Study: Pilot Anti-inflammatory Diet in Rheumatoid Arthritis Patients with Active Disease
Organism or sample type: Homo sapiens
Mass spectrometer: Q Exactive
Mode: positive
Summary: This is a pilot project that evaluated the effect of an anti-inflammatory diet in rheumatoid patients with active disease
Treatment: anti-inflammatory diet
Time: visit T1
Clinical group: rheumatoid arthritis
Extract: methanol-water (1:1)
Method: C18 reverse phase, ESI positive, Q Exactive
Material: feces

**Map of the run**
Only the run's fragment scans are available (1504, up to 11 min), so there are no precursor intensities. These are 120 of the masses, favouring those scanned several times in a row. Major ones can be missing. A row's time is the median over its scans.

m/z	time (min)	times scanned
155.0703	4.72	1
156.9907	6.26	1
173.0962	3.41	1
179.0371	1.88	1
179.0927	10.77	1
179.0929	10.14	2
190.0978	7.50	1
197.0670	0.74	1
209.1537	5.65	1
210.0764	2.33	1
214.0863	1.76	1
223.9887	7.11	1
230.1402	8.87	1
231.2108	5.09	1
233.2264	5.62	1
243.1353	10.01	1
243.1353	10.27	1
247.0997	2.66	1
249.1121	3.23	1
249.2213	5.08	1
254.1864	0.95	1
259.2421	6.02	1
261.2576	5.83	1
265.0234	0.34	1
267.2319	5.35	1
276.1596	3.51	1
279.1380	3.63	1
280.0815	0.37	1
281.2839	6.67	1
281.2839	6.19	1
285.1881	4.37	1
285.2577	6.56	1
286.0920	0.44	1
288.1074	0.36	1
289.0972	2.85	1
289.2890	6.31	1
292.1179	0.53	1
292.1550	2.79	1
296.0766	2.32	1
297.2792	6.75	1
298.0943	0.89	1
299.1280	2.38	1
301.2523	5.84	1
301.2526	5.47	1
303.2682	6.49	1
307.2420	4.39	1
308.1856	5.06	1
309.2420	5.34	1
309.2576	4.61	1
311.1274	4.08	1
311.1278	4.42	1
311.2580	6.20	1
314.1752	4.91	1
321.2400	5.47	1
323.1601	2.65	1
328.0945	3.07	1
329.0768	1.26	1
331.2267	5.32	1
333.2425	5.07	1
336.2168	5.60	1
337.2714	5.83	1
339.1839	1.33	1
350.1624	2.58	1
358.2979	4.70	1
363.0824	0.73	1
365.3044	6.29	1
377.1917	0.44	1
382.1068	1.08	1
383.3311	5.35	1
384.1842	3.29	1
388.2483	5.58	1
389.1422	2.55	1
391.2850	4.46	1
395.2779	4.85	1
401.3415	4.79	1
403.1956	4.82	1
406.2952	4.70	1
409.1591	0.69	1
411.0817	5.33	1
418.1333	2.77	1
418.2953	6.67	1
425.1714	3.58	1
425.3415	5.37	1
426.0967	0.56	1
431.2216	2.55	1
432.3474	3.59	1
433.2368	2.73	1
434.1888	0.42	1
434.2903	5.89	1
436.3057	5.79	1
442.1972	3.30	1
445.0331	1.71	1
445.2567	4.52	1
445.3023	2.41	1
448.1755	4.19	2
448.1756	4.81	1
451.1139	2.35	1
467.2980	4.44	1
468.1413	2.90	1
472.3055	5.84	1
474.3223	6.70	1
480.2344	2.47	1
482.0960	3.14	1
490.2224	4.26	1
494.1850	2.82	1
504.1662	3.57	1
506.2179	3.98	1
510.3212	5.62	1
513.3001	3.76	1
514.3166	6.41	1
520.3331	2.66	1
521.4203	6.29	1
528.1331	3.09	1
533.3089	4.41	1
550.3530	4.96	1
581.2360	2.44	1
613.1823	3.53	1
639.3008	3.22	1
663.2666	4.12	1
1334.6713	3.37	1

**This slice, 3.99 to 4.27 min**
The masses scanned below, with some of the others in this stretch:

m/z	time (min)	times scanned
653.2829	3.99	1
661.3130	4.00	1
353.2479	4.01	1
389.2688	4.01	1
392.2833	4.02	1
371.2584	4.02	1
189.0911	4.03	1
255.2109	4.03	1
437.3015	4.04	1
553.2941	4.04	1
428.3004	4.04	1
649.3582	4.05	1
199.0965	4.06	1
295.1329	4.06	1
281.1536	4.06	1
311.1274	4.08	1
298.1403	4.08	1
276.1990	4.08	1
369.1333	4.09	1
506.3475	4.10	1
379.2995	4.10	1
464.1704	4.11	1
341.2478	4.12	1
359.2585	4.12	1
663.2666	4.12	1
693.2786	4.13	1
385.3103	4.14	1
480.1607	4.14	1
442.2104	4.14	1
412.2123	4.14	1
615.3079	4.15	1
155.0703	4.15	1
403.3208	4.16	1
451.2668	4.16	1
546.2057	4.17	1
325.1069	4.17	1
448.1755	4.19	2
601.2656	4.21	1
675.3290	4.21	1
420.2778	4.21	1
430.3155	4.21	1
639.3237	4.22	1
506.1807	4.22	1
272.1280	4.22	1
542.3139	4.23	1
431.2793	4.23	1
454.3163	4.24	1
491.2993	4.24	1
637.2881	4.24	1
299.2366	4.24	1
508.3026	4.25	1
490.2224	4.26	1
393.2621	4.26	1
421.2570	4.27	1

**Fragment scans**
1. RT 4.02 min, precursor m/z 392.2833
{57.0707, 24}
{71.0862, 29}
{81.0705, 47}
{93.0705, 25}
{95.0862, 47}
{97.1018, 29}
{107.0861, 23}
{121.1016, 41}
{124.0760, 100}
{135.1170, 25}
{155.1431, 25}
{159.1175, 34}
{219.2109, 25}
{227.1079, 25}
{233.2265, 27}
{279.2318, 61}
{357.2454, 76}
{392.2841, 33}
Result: By mass alone: 159.1175 C12H15+, 124.0760 C7H10NO+, 121.1016 C9H13+, 95.0862 C7H11+, 81.0705 C6H9+.

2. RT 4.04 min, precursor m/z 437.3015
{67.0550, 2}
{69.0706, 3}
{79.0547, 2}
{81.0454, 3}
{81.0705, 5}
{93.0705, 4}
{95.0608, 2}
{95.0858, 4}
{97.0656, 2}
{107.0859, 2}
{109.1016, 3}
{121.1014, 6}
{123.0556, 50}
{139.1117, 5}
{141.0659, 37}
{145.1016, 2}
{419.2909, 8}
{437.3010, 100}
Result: Likely formula C24H40N2O5 ([M+H]+, ion C24H41N2O5+). Confidence 0.76.

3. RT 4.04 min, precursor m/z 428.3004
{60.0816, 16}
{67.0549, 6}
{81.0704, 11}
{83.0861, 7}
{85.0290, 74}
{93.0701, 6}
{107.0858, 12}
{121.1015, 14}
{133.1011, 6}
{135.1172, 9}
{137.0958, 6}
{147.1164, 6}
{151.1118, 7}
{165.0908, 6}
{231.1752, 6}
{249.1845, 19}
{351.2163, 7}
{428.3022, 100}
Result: Lipid: CAR 16:2;O2 (C23H41NO6, [M+H]+). Only the carbons, unsaturation and extra oxygens of the chain are known.

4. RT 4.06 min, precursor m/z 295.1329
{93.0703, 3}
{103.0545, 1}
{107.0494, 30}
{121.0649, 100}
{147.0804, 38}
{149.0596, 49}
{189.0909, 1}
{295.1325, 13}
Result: Fragments: 149.0596 C9H9O2+, 147.0804 C10H11O+, 121.0649 C8H9O+, 107.0494 C7H7O+. Ion formula C19H19O3+; adduct and structure open. Confidence 0.94.

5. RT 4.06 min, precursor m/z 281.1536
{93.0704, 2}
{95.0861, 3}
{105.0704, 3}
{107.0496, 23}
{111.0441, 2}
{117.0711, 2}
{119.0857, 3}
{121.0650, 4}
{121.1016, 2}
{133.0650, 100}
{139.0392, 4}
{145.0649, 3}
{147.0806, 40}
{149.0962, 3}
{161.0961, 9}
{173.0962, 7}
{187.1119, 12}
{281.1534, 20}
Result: Ion formula C19H21O2+; adduct and structure open. Confidence 0.98.

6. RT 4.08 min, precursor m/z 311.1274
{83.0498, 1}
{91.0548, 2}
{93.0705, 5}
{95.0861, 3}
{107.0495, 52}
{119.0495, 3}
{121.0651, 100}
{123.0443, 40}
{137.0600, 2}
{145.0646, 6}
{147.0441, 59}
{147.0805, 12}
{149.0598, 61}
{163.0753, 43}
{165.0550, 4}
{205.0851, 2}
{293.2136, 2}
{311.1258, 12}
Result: Assigned ions: 149.0598 C9H9O2+, 121.0651 C8H9O+. Ion formula C19H19O4+; adduct and structure open. Confidence 1.00. Class: Diarylheptanoids.

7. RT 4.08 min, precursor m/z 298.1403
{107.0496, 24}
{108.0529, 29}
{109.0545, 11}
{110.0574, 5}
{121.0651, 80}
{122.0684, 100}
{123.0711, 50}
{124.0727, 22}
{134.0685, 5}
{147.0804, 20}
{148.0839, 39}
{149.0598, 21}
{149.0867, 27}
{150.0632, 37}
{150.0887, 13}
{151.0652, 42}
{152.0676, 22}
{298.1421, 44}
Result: By mass alone: 147.0804 C10H11O+, 121.0651 C8H9O+, 107.0496 C7H7O+.

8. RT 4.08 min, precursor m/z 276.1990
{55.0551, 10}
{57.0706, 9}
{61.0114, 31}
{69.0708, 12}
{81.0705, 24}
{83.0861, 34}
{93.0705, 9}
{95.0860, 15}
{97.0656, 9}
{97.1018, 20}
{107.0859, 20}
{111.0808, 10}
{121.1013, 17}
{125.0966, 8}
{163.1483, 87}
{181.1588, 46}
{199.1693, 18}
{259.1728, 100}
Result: Precursor loses NH3 to 259.1728. Formula candidates: C14H30NO2S+ 0.86. The first would be C14H29NO2S as [M+H]+. Under C14H30NO2S+: fragment formulas: 259.1728 C14H27O2S+, 163.1483 C12H19+.

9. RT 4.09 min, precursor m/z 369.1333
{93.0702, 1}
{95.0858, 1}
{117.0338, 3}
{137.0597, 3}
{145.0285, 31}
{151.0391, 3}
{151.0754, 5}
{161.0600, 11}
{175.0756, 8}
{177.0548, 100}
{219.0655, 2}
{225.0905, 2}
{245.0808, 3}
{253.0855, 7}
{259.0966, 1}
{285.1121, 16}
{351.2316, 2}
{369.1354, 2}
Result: [M+H]+, C21H20O6, COc1cc(C=CC(=O)CC(=O)C=Cc2ccc(O)c(OC)c2)ccc1O, curcumin [level 2] Alternative with the same formula: COc1cc(C=CC(=O)C=C(O)C=Cc2ccc(O)c(OC)c2)ccc1O.

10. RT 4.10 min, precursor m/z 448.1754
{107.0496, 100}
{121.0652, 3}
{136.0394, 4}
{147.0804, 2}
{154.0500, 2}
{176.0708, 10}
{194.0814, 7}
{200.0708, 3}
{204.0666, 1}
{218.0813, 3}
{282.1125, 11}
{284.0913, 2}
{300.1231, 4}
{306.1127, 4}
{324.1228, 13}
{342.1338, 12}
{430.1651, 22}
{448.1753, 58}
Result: Ion formula C26H26NO6+; adduct and structure open. Confidence 0.94.

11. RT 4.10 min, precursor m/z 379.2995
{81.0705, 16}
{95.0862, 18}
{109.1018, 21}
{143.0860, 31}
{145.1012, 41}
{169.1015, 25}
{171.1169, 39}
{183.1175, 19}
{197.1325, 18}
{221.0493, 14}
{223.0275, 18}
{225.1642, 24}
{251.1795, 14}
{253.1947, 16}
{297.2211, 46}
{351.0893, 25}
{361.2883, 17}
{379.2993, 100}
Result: Ion formula C27H39O+; adduct and structure open. Confidence 1.00. Class: Steroids and steroid derivatives.

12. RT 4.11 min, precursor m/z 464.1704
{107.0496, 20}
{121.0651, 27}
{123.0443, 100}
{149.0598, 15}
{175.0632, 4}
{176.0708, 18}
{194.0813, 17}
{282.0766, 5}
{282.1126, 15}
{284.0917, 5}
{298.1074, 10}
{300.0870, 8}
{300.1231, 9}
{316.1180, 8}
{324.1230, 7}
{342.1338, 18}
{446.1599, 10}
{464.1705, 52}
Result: Assigned product ions: 342.1338 C19H20NO5+, 194.0813 C10H12NO3+, 176.0708 C10H10NO2+, 123.0443 C7H7O2+, 121.0651 C8H9O+, 107.0496 C7H7O+. Likely formula C26H25NO7 ([M+H]+, ion C26H26NO7+). Confidence 0.74.

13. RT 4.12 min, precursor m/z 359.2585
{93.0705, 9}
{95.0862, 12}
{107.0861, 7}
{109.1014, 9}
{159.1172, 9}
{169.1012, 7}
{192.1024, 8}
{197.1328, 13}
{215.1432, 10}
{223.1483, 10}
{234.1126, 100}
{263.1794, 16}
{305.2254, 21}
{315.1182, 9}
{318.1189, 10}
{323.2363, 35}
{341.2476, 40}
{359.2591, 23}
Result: Precursor loses H2O to 341.2476. Fragments: 341.2476 C23H33O2+, 263.1794 C20H23+, 197.1328 C15H17+, 95.0862 C7H11+. Best ion formula, uncertain: C23H35O3+.

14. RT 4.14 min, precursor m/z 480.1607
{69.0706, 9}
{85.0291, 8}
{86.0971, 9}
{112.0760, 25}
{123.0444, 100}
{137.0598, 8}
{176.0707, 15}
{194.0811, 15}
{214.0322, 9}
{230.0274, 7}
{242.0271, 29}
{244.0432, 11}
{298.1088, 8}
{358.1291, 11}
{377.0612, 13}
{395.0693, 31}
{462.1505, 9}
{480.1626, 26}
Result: By mass alone: 123.0444 C7H7O2+, 112.0760 C6H10NO+, 85.0291 C4H5O2+.

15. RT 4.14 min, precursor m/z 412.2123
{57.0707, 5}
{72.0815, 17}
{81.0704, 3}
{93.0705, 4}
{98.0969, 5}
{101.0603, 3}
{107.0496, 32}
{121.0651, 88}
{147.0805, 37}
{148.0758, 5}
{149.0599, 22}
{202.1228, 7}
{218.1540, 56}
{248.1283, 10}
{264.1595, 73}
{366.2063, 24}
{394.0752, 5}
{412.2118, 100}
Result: Assigned ions: 366.2063 C23H28NO3+, 264.1595 C15H22NO3+, 218.1540 C14H20NO+, 147.0805 C10H11O+, 121.0651 C8H9O+, 107.0496 C7H7O+. Ion formula C24H30NO5+; adduct and structure open. Confidence 0.99.

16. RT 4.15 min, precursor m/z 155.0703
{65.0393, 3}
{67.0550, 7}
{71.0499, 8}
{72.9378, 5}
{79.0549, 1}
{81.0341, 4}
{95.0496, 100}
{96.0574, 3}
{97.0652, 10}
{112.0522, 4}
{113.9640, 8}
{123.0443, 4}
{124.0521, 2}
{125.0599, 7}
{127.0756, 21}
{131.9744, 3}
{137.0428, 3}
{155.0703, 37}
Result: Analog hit: 3,4-Dimethoxy-5-hydroxybenzaldehyde | COc1cc(C=O)cc(O)c1OC | [M+H]+ | delta -27.9949 | -CO. That gives C8H10O3 ([M+H]+). Treat the relationship as a lead only.

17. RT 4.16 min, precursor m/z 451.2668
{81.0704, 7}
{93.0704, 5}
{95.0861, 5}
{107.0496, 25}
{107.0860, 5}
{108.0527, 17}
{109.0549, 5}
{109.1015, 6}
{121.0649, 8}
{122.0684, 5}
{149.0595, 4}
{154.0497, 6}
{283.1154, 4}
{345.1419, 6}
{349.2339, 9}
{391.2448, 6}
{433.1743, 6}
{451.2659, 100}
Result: Best ion formula, uncertain: C23H40NaO7+. This scan alone may not settle the call. Confidence 0.71.

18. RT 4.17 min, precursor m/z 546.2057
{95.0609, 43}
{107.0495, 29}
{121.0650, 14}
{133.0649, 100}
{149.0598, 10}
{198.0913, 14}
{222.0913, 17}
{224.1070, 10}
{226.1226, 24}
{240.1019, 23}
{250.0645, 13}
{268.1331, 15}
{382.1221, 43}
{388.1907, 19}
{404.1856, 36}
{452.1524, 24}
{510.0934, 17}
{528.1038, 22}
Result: By mass alone: 121.0650 C8H9O+, 107.0495 C7H7O+, 95.0609 C5H7N2+. Formula candidates: C30H32N3O5S+ 0.32.

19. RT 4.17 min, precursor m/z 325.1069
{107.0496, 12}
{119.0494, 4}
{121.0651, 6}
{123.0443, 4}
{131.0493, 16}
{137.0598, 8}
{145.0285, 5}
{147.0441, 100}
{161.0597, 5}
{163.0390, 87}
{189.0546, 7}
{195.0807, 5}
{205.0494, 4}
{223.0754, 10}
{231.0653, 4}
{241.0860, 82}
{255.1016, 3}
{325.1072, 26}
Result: Tentatively O=C(C=Cc1ccc(O)cc1)CC(=O)C=Cc1ccc(O)c(O)c1 or a related isomer (C19H16O5, [M+H]+). Confidence 0.52. Class: Diarylheptanoids.
Chance of each structure for C19H16O5 [M+H]+: O=C(C=Cc1ccc(O)cc1)CC(=O)C=Cc1ccc(O)c(O)c1 32%; O=C(C=Cc1ccccc1O)C=C(O)C=Cc1ccc(O)c(O)c1 6%; O=C(C=Cc1ccc(O)cc1)CC(=O)C=Cc1c(O)cccc1O 4%; something else 58%

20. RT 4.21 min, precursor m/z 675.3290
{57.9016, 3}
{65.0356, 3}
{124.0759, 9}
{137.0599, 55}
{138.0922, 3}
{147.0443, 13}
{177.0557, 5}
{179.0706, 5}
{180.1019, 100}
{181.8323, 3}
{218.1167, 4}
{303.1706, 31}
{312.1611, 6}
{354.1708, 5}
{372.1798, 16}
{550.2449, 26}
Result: By mass alone: 137.0599 C8H9O2+, 124.0759 C7H10NO+.

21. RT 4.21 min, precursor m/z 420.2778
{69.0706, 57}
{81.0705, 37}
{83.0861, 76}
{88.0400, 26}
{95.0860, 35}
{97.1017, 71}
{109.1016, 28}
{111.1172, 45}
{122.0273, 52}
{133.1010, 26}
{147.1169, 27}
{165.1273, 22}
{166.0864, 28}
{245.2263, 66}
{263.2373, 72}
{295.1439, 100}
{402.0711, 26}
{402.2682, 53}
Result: Precursor loses H2O to 402.2682. Likely formula C21H41NO5S ([M+H]+, ion C21H42NO5S+). Confidence 0.71.

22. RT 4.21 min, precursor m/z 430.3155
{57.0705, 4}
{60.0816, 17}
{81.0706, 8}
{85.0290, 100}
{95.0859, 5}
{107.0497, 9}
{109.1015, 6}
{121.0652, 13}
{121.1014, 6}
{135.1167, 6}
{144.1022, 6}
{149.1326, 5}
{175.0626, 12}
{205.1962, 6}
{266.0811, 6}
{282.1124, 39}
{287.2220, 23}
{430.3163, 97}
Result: Assigned product ions: 287.2220 C16H31O4+, 85.0290 C4H5O2+, 60.0816 C3H10N+. [M+H]+ of CAR 16:1;O2, C23H43NO6 (rule-based lipid annotation).

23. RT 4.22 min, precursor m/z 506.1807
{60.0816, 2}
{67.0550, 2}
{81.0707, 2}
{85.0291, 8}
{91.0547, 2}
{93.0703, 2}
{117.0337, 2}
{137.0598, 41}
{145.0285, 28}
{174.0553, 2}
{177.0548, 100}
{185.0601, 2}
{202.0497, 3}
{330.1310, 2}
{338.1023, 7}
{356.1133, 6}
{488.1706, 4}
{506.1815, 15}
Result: Fragments: 356.1133 C19H18NO6+, 338.1023 C19H16NO5+, 177.0548 C10H9O3+, 145.0285 C9H5O2+, 137.0598 C8H9O2+, 85.0291 C4H5O2+. Ion formula C28H28NO8+; adduct and structure open. Confidence 0.92.

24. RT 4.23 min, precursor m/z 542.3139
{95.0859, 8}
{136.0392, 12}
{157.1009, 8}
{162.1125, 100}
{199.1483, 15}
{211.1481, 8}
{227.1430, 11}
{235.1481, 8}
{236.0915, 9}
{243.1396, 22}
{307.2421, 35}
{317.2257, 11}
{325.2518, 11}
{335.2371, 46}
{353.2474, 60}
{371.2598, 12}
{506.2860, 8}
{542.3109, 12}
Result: Fragments: 353.2474 C24H33O2+, 335.2371 C24H31O+, 162.1125 C7H16NO3+. Best ion formula, uncertain: C31H44NO7+. Confidence 0.69.
Chance of each structure for C31H43NO7 [M+H]+: Cc1ccc(OC(=O)CCC(C)C2CCC3C4C(O)CC5CC(O)CCC5(C)C4CC(=O)C23C)c([N+](=O)[O-])c1 (in silico) 17%; something else 83%

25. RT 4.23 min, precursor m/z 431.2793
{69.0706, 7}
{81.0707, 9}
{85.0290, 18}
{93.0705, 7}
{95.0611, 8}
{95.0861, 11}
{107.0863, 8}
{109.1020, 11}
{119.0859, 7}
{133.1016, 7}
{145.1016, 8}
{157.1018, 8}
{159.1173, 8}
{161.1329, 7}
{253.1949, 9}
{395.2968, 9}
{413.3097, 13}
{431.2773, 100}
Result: By mass alone: 159.1173 C12H15+, 157.1018 C12H13+, 145.1016 C11H13+, 95.0861 C7H11+, 85.0290 C4H5O2+.

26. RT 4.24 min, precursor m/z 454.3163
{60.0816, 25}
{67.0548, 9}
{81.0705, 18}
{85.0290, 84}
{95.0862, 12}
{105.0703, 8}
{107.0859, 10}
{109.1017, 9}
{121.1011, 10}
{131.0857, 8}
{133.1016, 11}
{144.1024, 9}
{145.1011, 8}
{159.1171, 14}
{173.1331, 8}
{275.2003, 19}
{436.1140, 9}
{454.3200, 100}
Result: [M+H]+ of CAR 18:3;O2, C25H43NO6 (rule-based lipid annotation).

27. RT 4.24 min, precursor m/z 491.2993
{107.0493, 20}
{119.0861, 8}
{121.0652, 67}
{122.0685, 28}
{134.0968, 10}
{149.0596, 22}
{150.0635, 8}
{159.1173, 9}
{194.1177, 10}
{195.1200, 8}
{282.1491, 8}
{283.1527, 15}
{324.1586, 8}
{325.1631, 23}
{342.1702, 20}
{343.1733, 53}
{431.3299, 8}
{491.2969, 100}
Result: By mass alone: 159.1173 C12H15+, 134.0968 C9H12N+, 121.0652 C8H9O+, 119.0861 C9H11+, 107.0493 C7H7O+.

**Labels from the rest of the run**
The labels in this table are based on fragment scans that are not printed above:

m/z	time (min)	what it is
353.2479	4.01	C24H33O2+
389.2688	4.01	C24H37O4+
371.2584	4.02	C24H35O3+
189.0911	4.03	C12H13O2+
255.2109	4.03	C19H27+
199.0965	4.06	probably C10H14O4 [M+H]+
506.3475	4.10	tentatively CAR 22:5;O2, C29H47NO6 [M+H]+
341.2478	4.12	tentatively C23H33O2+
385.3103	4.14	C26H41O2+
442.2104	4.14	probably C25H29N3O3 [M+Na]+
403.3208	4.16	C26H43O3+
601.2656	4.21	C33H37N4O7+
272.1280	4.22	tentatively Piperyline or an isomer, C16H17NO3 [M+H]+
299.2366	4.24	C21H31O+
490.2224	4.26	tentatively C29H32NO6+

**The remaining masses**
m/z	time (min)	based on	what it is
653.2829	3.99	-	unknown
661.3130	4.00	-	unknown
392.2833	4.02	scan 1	unknown
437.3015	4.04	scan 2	probably C24H40N2O5 [M+H]+
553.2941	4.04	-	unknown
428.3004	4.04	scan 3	CAR 16:2;O2, C23H41NO6 [M+H]+
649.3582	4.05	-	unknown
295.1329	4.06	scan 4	C19H19O3+
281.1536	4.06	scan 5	C19H21O2+
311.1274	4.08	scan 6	C19H19O4+
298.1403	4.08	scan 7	unknown
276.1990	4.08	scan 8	unknown
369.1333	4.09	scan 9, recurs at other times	putatively curcumin or an isomer, C21H20O6 [M+H]+ (perhaps background, or a peak's tail)
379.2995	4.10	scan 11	C27H39O+
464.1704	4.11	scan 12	probably C26H25NO7 [M+H]+
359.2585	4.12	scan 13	tentatively C23H35O3+
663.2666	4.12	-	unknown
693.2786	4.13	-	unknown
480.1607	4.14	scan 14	unknown
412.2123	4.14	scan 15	C24H30NO5+
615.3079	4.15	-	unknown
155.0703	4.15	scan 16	probably C8H10O3 [M+H]+
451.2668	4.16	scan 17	tentatively C23H40NaO7+
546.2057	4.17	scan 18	unknown
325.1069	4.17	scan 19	tentatively O=C(C=Cc1ccc(O)cc1)CC(=O)C=Cc1ccc(O)c(O)c1 or an isomer, C19H16O5 [M+H]+
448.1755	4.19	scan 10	C26H26NO6+
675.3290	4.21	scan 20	unknown
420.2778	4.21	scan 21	probably C21H41NO5S [M+H]+
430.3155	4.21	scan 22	CAR 16:1;O2, C23H43NO6 [M+H]+
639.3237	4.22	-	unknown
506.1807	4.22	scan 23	C28H28NO8+
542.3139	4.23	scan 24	tentatively C31H44NO7+
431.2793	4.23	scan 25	unknown
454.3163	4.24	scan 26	CAR 18:3;O2, C25H43NO6 [M+H]+
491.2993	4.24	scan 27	unknown
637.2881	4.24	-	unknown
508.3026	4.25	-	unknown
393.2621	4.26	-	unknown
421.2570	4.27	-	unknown